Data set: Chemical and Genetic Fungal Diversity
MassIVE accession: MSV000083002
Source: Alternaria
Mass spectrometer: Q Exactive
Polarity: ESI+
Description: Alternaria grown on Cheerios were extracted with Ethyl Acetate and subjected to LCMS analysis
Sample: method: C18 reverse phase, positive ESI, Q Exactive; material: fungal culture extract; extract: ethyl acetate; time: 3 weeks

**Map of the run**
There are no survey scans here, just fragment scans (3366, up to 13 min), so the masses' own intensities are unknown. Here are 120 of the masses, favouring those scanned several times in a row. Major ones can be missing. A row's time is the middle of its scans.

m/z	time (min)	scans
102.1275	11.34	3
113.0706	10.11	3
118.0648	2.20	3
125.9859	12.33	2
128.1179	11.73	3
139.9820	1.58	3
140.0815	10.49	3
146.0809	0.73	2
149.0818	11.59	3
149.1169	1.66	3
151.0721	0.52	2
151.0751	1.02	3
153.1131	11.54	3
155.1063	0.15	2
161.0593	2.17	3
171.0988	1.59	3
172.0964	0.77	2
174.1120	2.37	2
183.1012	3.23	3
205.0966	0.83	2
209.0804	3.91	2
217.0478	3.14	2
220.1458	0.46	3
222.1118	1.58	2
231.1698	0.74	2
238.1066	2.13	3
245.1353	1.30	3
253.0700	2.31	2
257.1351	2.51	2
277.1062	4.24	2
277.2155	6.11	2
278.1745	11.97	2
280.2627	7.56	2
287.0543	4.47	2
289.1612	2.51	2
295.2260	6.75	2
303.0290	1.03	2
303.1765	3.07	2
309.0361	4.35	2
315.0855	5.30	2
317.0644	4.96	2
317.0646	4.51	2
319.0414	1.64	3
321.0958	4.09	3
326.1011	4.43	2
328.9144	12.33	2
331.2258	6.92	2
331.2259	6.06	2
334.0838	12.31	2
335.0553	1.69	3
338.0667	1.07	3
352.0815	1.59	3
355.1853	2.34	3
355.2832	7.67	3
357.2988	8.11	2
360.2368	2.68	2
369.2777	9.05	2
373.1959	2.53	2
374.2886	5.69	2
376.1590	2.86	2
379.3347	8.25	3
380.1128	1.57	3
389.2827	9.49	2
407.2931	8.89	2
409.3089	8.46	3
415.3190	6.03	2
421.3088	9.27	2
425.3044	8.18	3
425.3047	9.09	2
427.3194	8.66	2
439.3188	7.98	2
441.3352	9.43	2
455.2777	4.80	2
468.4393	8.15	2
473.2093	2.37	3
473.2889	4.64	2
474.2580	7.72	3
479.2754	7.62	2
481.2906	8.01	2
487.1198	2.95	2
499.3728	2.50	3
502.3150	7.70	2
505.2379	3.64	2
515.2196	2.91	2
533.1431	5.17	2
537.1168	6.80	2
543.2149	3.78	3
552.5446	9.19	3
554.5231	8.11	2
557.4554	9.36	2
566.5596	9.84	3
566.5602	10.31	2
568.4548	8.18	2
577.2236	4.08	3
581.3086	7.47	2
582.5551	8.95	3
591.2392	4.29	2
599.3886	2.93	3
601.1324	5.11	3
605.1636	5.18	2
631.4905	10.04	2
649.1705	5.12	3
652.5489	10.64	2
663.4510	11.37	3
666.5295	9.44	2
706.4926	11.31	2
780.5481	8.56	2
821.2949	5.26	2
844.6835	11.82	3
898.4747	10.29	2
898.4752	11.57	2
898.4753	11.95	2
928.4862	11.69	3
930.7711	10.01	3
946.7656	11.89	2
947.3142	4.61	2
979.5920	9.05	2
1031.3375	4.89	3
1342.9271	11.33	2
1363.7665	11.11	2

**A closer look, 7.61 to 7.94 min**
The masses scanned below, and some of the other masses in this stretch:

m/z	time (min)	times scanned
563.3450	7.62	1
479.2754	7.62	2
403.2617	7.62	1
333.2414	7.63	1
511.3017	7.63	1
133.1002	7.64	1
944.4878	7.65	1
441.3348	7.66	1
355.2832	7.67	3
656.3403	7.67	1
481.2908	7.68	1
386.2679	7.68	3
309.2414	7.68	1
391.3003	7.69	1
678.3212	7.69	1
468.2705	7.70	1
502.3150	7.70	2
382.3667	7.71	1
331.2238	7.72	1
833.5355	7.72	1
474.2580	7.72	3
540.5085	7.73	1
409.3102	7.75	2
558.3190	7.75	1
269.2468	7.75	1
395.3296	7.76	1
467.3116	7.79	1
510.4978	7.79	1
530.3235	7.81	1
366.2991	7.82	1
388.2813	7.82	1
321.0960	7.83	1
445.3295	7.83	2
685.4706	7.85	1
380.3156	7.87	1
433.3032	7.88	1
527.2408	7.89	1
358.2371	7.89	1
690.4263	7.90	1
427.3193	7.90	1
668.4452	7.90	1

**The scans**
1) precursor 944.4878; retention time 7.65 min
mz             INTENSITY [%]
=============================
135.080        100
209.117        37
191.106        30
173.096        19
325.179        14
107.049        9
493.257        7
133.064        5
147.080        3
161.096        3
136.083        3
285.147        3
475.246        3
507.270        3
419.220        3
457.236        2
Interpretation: C57H70NO11+; most likely C57H66O11 as [M+NH4]+. No structure assigned.
Chance of each structure for C57H66O11 [M+NH4]+: CC(C)(c1ccc(OCC(O)CO)cc1)c1ccc(OCC(O)COc2ccc(C(C)(C)c3ccc(OCC(O)COc4ccc(C(C)(C)c5ccc(OCC6CO6)cc5)cc4)cc3)cc2)cc1 (in silico) (0.16) | none of these (0.84)
Peak assignments: 107.049 C7H7O+ | 133.064 C9H9O+ | 135.080 C9H11O+ | 173.096 C12H13O+ | 191.106 C12H15O2+ | 209.117 C12H17O3+ | 325.179 C21H25O3+ | 493.257 C30H37O6+

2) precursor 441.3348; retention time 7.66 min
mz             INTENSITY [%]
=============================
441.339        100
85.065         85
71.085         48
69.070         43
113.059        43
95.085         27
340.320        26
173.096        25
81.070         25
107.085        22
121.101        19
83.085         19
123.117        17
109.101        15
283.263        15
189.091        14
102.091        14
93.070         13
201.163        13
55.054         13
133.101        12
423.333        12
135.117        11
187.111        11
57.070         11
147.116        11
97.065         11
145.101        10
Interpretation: Low-mass fragments fit 147.116 C11H15+, 145.101 C11H13+, 135.117 C10H15+, 133.101 C10H13+, 123.117 C9H15+, 121.101 C9H13+, 113.059 C6H9O2+, 109.101 C8H13+, 107.085 C8H11+, 102.091 C5H12NO+, 97.065 C6H9O+, 95.085 C7H11+, 93.070 C7H9+, 85.065 C5H9O+, 83.085 C6H11+, 81.070 C6H9+, 71.085 C5H11+, 69.070 C5H9+, 57.070 C4H9+, 55.054 C4H7+.

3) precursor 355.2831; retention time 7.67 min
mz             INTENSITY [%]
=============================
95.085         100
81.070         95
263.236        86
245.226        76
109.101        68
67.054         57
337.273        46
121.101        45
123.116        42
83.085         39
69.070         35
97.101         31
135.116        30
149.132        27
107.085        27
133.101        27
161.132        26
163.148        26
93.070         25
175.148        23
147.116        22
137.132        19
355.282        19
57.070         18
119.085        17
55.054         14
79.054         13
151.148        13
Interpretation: C21H39O4+; most likely C21H38O4 as [M+H]+. No structure assigned.
Peak assignments: 55.054 C4H7+ | 57.070 C4H9+ | 67.054 C5H7+ | 69.070 C5H9+ | 79.054 C6H7+ | 81.070 C6H9+ | 83.085 C6H11+ | 93.070 C7H9+ | 95.085 C7H11+ | 97.101 C7H13+ | 107.085 C8H11+ | 109.101 C8H13+ | 119.085 C9H11+ | 121.101 C9H13+ | 123.116 C9H15+ | 133.101 C10H13+ | 135.116 C10H15+ | 137.132 C10H17+ | 147.116 C11H15+ | 149.132 C11H17+ | 151.148 C11H19+ | 161.132 C12H17+ | 163.148 C12H19+ (C9H20O4 lost) | 175.148 C13H19+ | 245.226 C18H29+ | 263.236 C18H31O+ (C3H8O3 lost) | 337.273 C21H37O3+ (H2O lost) | 355.282 C21H39O4+ (precursor)

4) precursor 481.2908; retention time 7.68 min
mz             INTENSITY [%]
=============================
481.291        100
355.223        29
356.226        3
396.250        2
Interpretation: C28H42NaO5+; most likely C28H42O5 as [M+Na]+. No structure assigned.
Peak assignments: 355.223 C21H32NaO3+ (C7H10O2 lost) | 481.291 C28H42NaO5+ (precursor)

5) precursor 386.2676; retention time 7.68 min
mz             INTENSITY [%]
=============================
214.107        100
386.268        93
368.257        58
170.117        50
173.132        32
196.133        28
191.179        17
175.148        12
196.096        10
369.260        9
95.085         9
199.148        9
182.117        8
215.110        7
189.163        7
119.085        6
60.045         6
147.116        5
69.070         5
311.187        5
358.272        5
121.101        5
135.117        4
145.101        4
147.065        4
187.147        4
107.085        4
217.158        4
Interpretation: C24H36NO3+; most likely C24H35NO3 as [M+H]+. No structure assigned.
Peak assignments: 60.045 C2H6NO+ | 69.070 C5H9+ | 95.085 C7H11+ | 119.085 C9H11+ | 121.101 C9H13+ | 135.117 C10H15+ | 147.116 C11H15+ | 170.117 C9H16NO2+ | 173.132 C13H17+ | 175.148 C13H19+ | 182.117 C10H16NO2+ | 189.163 C14H21+ (C10H15NO3 lost) | 191.179 C14H23+ (C10H13NO3 lost) | 196.096 C10H14NO3+ (C14H22 lost) | 196.133 C11H18NO2+ (C13H18O lost) | 199.148 C15H19+ (C9H17NO3 lost) | 358.272 C23H36NO2+ (CO lost) | 368.257 C24H34NO2+ (H2O lost) | 386.268 C24H36NO3+ (precursor)

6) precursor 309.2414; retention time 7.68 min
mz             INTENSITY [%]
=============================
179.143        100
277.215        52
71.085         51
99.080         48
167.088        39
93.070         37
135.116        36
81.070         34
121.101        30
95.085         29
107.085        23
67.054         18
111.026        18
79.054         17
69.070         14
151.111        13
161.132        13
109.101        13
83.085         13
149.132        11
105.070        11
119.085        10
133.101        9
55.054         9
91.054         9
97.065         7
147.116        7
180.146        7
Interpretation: Tentatively the lipid FA 18:3;O methyl ester (C19H32O3, [M+H]+).
Peak assignments: 55.054 C4H7+ | 67.054 C5H7+ | 69.070 C5H9+ | 71.085 C5H11+ | 79.054 C6H7+ | 81.070 C6H9+ | 83.085 C6H11+ | 91.054 C7H7+ | 93.070 C7H9+ | 95.085 C7H11+ | 97.065 C6H9O+ | 99.080 C6H11O+ | 105.070 C8H9+ | 107.085 C8H11+ | 109.101 C8H13+ | 119.085 C9H11+ (C10H22O3 lost) | 121.101 C9H13+ (C10H20O3 lost) | 133.101 C10H13+ (C9H20O3 lost) | 135.116 C10H15+ (C9H18O3 lost) | 147.116 C11H15+ (C8H18O3 lost) | 149.132 C11H17+ (C8H16O3 lost) | 151.111 C10H15O+ (C9H18O2 lost) | 161.132 C12H17+ (C7H16O3 lost) | 179.143 C12H19O+ (C7H14O2 lost) | 277.215 C18H29O2+ (CH4O lost)

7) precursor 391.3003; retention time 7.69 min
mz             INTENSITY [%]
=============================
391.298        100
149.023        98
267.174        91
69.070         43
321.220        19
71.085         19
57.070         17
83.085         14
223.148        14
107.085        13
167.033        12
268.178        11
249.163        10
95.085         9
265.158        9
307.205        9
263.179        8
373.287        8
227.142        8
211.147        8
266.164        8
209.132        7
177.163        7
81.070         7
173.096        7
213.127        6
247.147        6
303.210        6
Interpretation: Low-mass fragments fit 107.085 C8H11+, 95.085 C7H11+, 83.085 C6H11+, 81.070 C6H9+, 71.085 C5H11+, 69.070 C5H9+, 57.070 C4H9+.

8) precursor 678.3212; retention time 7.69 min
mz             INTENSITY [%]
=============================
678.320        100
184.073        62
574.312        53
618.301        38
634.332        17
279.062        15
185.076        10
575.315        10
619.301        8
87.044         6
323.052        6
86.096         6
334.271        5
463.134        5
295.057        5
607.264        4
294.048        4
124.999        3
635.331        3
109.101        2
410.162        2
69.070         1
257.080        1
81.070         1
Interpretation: Precursor loses CO2 to 634.332, C2H4O2 to 618.301. Low-mass fragments fit 87.044 C4H7O2+, 86.096 C5H12N+.

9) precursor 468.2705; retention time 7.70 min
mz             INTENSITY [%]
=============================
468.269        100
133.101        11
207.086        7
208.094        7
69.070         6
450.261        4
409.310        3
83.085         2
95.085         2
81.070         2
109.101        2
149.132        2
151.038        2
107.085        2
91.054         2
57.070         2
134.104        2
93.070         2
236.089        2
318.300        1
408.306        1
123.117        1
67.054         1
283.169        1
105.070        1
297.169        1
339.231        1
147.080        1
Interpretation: C26H39NNaO5+; most likely C26H39NO5 as [M+Na]+. No structure assigned.
Peak assignments: 57.070 C4H9+ | 67.054 C5H7+ | 69.070 C5H9+ | 81.070 C6H9+ | 83.085 C6H11+ | 91.054 C7H7+ | 93.070 C7H9+ | 95.085 C7H11+ | 105.070 C8H9+ | 107.085 C8H11+ | 109.101 C8H13+ | 123.117 C9H15+ | 133.101 C10H13+ | 147.080 C10H11O+ | 149.132 C11H17+ | 151.038 C8H7O3+ | 208.094 C9H15NNaO3+ | 236.089 C10H15NNaO4+ | 283.169 C19H23O2+ (C7H16NNaO3 lost) | 297.169 C16H25O5+ (C10H14NNa lost) | 339.231 C23H31O2+ (C3H8NNaO3 lost) | 450.261 C26H37NNaO4+ (H2O lost) | 468.269 C26H39NNaO5+ (precursor)

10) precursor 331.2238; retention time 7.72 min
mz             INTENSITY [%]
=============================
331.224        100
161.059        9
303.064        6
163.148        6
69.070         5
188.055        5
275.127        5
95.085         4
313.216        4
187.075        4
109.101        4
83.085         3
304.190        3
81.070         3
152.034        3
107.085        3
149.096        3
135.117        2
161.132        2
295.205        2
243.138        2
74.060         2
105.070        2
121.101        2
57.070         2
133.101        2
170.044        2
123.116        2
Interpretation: Comes out with scan 6, and together they fit one molecule, C19H32O3, as [M+H]+ there and [M+Na]+ here. That would make the ion C19H32NaO3+.
Peak assignments: 57.070 C4H9+ | 69.070 C5H9+ | 81.070 C6H9+ | 83.085 C6H11+ | 95.085 C7H11+ | 105.070 C8H9+ | 107.085 C8H11+ | 109.101 C8H13+ | 121.101 C9H13+ | 123.116 C9H15+ | 133.101 C10H13+ (C9H19NaO3 lost) | 135.117 C10H15+ (C9H17NaO3 lost) | 149.096 C10H13O+ (C9H19NaO2 lost) | 161.132 C12H17+ (C7H15NaO3 lost) | 163.148 C12H19+ (C7H13NaO3 lost) | 331.224 C19H32NaO3+ (precursor)

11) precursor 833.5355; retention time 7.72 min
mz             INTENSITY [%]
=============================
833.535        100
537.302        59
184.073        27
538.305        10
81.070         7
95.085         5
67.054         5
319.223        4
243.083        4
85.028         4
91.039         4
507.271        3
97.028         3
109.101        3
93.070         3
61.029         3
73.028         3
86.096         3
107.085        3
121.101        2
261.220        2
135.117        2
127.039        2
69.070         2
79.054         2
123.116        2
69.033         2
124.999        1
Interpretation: Low-mass fragments fit 109.101 C8H13+, 97.028 C5H5O2+, 95.085 C7H11+, 93.070 C7H9+, 91.039 C3H7O3+, 85.028 C4H5O2+, 81.070 C6H9+, 67.054 C5H7+, 61.029 C2H5O2+.

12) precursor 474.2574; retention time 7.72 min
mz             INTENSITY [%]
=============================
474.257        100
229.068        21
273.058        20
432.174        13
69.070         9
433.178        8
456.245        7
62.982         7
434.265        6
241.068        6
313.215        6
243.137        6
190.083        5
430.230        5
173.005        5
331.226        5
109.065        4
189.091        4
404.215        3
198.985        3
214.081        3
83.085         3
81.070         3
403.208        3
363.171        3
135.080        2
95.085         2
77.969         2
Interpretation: Best ion formula, uncertain: C21H42NNaO7P+. This spectrum alone may not be enough to confirm it.

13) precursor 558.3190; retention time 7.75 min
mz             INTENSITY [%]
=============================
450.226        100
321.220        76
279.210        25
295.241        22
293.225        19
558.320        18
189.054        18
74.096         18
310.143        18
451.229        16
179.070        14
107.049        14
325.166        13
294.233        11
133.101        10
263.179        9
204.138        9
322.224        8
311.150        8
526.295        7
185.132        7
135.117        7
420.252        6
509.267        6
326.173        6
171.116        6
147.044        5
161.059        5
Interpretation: Tentative formulas, best first: C35H44NO5+, score 0.45. Low-mass fragments fit 171.116 C13H15+, 135.117 C10H15+, 133.101 C10H13+, 107.049 C7H7O+, 74.096 C4H12N+.

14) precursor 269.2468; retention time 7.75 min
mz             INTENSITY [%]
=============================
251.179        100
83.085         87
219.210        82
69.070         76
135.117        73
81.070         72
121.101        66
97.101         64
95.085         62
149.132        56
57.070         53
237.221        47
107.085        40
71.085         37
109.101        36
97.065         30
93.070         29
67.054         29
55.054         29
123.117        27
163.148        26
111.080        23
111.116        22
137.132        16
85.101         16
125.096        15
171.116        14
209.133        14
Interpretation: Composition C17H33O2+; not identified further.
Chance of each structure for C17H34O3 [M+H-H2O]+: methyl 7-hydroxyhexadecanoate, CCCCCCCCCC(O)CCCCCC(=O)OC (0.07) | methyl 10-hydroxyhexadecanoate, CCCCCCC(O)CCCCCCCCC(=O)OC (0.07) | methyl 8-hydroxyhexadecanoate, CCCCCCCCC(O)CCCCCCC(=O)OC (0.06) | methyl 6-hydroxyhexadecanoate, CCCCCCCCCCC(O)CCCCC(=O)OC (0.05) | methyl 9-hydroxyhexadecanoate, CCCCCCCC(O)CCCCCCCC(=O)OC (0.03) | none of these (0.72)
Peak assignments: 55.054 C4H7+ | 57.070 C4H9+ | 67.054 C5H7+ | 69.070 C5H9+ | 71.085 C5H11+ (C12H22O2 lost) | 81.070 C6H9+ (C11H24O2 lost) | 83.085 C6H11+ (C11H22O2 lost) | 85.101 C6H13+ (C11H20O2 lost) | 93.070 C7H9+ | 95.085 C7H11+ (C10H22O2 lost) | 97.065 C6H9O+ (C11H24O lost) | 97.101 C7H13+ (C10H20O2 lost) | 107.085 C8H11+ | 109.101 C8H13+ (C9H20O2 lost) | 111.080 C7H11O+ (C10H22O lost) | 111.116 C8H15+ (C9H18O2 lost) | 121.101 C9H13+ | 123.117 C9H15+ (C8H18O2 lost) | 125.096 C8H13O+ (C9H20O lost) | 135.117 C10H15+ | 137.132 C10H17+ (C7H16O2 lost) | 219.210 C16H27+ | 237.221 C16H29O+ (CH4O lost)

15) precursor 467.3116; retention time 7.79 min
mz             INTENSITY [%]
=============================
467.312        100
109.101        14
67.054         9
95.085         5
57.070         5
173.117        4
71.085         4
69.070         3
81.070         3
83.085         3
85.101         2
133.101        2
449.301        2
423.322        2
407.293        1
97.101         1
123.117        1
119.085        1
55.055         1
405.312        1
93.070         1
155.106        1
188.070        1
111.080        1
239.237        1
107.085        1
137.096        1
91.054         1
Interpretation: Best ion formula, uncertain: C28H44NaO4+.
Chance of each structure for C28H44O4 [M+Na]+: 3beta,5alpha,9alpha-trihydroxyergosta-7,22-dien-6-one, CC(C)C(C)C=CC(C)C1CCC2C3=CC(=O)C4(O)CC(O)CCC4(C)C3(O)CCC21C (0.11) | none of these (0.89)
Peak assignments: 55.055 C4H7+ | 57.070 C4H9+ | 67.054 C5H7+ | 69.070 C5H9+ | 71.085 C5H11+ | 81.070 C6H9+ | 83.085 C6H11+ | 85.101 C6H13+ | 91.054 C7H7+ | 93.070 C7H9+ | 95.085 C7H11+ | 97.101 C7H13+ | 107.085 C8H11+ | 109.101 C8H13+ | 111.080 C7H11O+ | 119.085 C9H11+ | 123.117 C9H15+ | 133.101 C10H13+ | 137.096 C9H13O+ | 155.106 C9H15O2+ | 173.117 C9H17O3+ | 239.237 C16H31O+ | 405.312 C27H42NaO+ (CH2O3 lost) | 407.293 C28H39O2+ | 423.322 C27H44NaO2+ (CO2 lost) | 449.301 C28H42NaO3+ (H2O lost) | 467.312 C28H44NaO4+ (precursor)

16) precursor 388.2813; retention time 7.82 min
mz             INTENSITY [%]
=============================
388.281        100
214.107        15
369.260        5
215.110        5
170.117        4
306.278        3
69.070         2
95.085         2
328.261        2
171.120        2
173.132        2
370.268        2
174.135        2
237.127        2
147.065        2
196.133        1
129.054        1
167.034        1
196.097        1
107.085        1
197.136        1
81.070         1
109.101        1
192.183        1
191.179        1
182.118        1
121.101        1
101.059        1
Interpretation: Composition C22H39NNaO3+; not identified further. Another ion of the same compound would help confirm this.

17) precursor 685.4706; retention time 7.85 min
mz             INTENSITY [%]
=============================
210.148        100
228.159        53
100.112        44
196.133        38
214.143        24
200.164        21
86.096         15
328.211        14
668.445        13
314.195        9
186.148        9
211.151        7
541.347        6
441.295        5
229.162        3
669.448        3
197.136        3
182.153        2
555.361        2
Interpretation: C35H65N4O9+; most likely C35H61N3O9 as [M+NH4]+. No structure assigned.
Chance of each structure for C35H61N3O9 [M+NH4]+: Enniatin A1, CCC(C)C1C(=O)OC(C(C)C)C(=O)N(C)C(C(C)CC)C(=O)OC(C(C)C)C(=O)N(C)C(C(C)C)C(=O)OC(C(C)C)C(=O)N1C (0.10) | CCC(C)C1C(=O)OC(C(C)C)C(=O)N(C)C(CC(C)C)C(=O)OC(C(C)C)C(=O)N(C)C(C(C)C)C(=O)OC(C(C)C)C(=O)N1C (0.03) | none of these (0.87)
Peak assignments: 86.096 C5H12N+ | 100.112 C6H14N+ | 186.148 C10H20NO2+ | 196.133 C11H18NO2+ | 200.164 C11H22NO2+ | 210.148 C12H20NO2+ | 214.143 C11H20NO3+ | 228.159 C12H22NO3+ | 314.195 C16H28NO5+ | 328.211 C17H30NO5+ | 441.295 C23H41N2O6+ | 541.347 C28H49N2O8+ (C7H16N2O lost) | 668.445 C35H62N3O9+ (NH3 lost)

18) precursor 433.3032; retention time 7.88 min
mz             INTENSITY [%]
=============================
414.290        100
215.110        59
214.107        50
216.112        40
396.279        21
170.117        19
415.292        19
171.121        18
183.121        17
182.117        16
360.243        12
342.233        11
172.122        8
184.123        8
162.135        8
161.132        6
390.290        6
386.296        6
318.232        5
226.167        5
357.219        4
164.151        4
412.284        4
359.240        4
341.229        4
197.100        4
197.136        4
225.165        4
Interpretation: Low-mass fragments fit 170.117 C9H16NO2+, 161.132 C12H17+.

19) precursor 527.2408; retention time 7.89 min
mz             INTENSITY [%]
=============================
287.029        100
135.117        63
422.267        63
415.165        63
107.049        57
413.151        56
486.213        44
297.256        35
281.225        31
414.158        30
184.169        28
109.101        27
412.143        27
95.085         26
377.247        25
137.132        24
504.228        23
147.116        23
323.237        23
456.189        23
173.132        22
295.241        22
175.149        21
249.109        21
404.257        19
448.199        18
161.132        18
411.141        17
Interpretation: Low-mass fragments fit 173.132 C13H17+, 161.132 C12H17+, 147.116 C11H15+, 137.132 C10H17+, 135.117 C10H15+, 109.101 C8H13+, 107.049 C7H7O+, 95.085 C7H11+.

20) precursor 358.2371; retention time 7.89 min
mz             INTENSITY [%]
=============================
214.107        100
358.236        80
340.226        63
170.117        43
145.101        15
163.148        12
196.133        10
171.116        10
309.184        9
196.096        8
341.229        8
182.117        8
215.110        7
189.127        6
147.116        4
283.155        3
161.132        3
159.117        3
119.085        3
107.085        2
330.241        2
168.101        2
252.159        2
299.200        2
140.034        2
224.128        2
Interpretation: Precursor loses H2O to 340.226. Low-mass fragments fit 171.116 C13H15+, 170.117 C9H16NO2+, 163.148 C12H19+, 145.101 C11H13+.

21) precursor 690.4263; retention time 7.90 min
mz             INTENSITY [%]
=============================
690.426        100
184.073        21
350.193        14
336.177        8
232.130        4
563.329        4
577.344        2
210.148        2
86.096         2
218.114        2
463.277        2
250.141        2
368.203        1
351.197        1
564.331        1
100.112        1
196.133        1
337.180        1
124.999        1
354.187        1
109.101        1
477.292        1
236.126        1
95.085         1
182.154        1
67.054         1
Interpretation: Appears at about the same time as scan 17, and the two masses fit one molecule, C35H61N3O9, as [M+NH4]+ there and [M+Na]+ here. Without that clue: Tentative formulas, best first: C35H61N3NaO9+, score 0.75. Top candidate: [M+Na]+ of C35H61N3O9. Assuming C35H61N3NaO9+: fragment formulas: 577.344 C29H50N2NaO8+, 563.329 C28H48N2NaO8+, 463.277 C23H40N2NaO6+, 350.193 C17H29NNaO5+, 336.177 C16H27NNaO5+, 250.141 C12H21NNaO3+, 232.130 C12H19NNaO2+, 218.114 C11H17NNaO2+, 210.148 C12H20NO2+, 196.133 C11H18NO2+, 100.112 C6H14N+, 86.096 C5H12N+.

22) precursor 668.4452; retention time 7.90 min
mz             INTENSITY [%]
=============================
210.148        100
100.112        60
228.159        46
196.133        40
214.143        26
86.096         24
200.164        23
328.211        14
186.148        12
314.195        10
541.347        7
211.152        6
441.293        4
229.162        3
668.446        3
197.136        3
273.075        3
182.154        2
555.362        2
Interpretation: Elutes with scan 17, and together they fit one molecule, C35H61N3O9, as [M+NH4]+ there and [M+H]+ here. [M+H]+ of C35H61N3O9; a weak lead is CCC(C)C1C(=O)OC(C(C)C)C(=O)N(C)C(CC(C)C)C(=O)OC(C(C)C)C(=O)N(C)C(C(C)C)C(=O)OC(C(C)C)C(=O)N1C or something close to it.
Peak assignments: 86.096 C5H12N+ | 100.112 C6H14N+ | 186.148 C10H20NO2+ | 196.133 C11H18NO2+ | 200.164 C11H22NO2+ | 210.148 C12H20NO2+ | 214.143 C11H20NO3+ | 228.159 C12H22NO3+ | 314.195 C16H28NO5+ | 328.211 C17H30NO5+ | 541.347 C28H49N2O8+ (C7H13NO lost) | 668.446 C35H62N3O9+ (precursor)

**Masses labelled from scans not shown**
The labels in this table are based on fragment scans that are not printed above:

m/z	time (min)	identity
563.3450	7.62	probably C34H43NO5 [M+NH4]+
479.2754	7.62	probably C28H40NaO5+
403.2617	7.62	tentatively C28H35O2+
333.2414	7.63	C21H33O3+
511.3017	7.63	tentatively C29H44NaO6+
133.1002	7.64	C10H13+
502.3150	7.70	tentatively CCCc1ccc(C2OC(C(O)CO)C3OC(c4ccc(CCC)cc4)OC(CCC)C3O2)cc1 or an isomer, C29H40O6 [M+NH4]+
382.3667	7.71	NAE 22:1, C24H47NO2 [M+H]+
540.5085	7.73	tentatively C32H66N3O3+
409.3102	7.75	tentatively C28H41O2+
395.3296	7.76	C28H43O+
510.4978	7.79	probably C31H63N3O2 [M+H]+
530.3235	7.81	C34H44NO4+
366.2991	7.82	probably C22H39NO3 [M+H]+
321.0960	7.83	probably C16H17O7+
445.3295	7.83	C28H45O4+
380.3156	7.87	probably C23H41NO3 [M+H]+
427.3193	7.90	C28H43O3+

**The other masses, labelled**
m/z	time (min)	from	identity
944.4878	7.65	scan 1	probably C57H66O11 [M+NH4]+
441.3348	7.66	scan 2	unassigned
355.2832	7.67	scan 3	probably C21H38O4 [M+H]+
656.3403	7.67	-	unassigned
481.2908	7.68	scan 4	probably C28H42O5 [M+Na]+
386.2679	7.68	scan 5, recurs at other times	probably C24H35NO3 [M+H]+ (perhaps background, or a peak's tail)
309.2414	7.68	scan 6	tentatively FA 18:3;O methyl ester, C19H32O3 [M+H]+
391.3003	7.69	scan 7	unassigned
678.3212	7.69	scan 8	unassigned
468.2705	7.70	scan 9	probably C26H39NO5 [M+Na]+
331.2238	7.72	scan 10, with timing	probably [M+Na]+ of the molecule that gives 309.2414 (tentatively FA 18:3;O methyl ester)
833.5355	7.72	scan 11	unassigned
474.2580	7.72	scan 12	tentatively C21H42NNaO7P+
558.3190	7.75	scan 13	unassigned
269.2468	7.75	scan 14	C17H33O2+
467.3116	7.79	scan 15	tentatively C28H44NaO4+
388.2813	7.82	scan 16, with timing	probably [M+Na]+ of the molecule that gives 366.2991 (C22H39NO3)
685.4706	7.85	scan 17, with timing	probably [M+NH4]+ of the molecule that gives 668.4452 (C35H61N3O9)
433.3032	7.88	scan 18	unassigned
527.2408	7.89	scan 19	unassigned
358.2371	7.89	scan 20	unassigned
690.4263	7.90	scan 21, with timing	probably [M+Na]+ of the molecule that gives 668.4452 (C35H61N3O9)
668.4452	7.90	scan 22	tentatively CCC(C)C1C(=O)OC(C(C)C)C(=O)N(C)C(CC(C)C)C(=O)OC(C(C)C)C(=O)N(C)C(C(C)C)C(=O)OC(C(C)C)C(=O)N1C or an isomer, C35H61N3O9 [M+H]+

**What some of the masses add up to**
- At 7.68 min, 2 masses probably come from one molecule, tentatively FA 18:3;O methyl ester (C19H32O3): 309.2414 [M+H]+ and 331.2238 [M+Na]+.
- At 7.82 min, 2 masses probably come from one molecule, C22H39NO3: 366.2991 [M+H]+ and 388.2813 [M+Na]+.
- At 7.90 min, 3 masses probably come from one molecule, tentatively CCC(C)C1C(=O)OC(C(C)C)C(=O)N(C)C(CC(C)C)C(=O)OC(C(C)C)C(=O)N(C)C(C(C)C)C(=O)OC(C(C)C)C(=O)N1C or an isomer (C35H61N3O9): 668.4452 [M+H]+, 690.4263 [M+Na]+ and 685.4706 [M+NH4]+.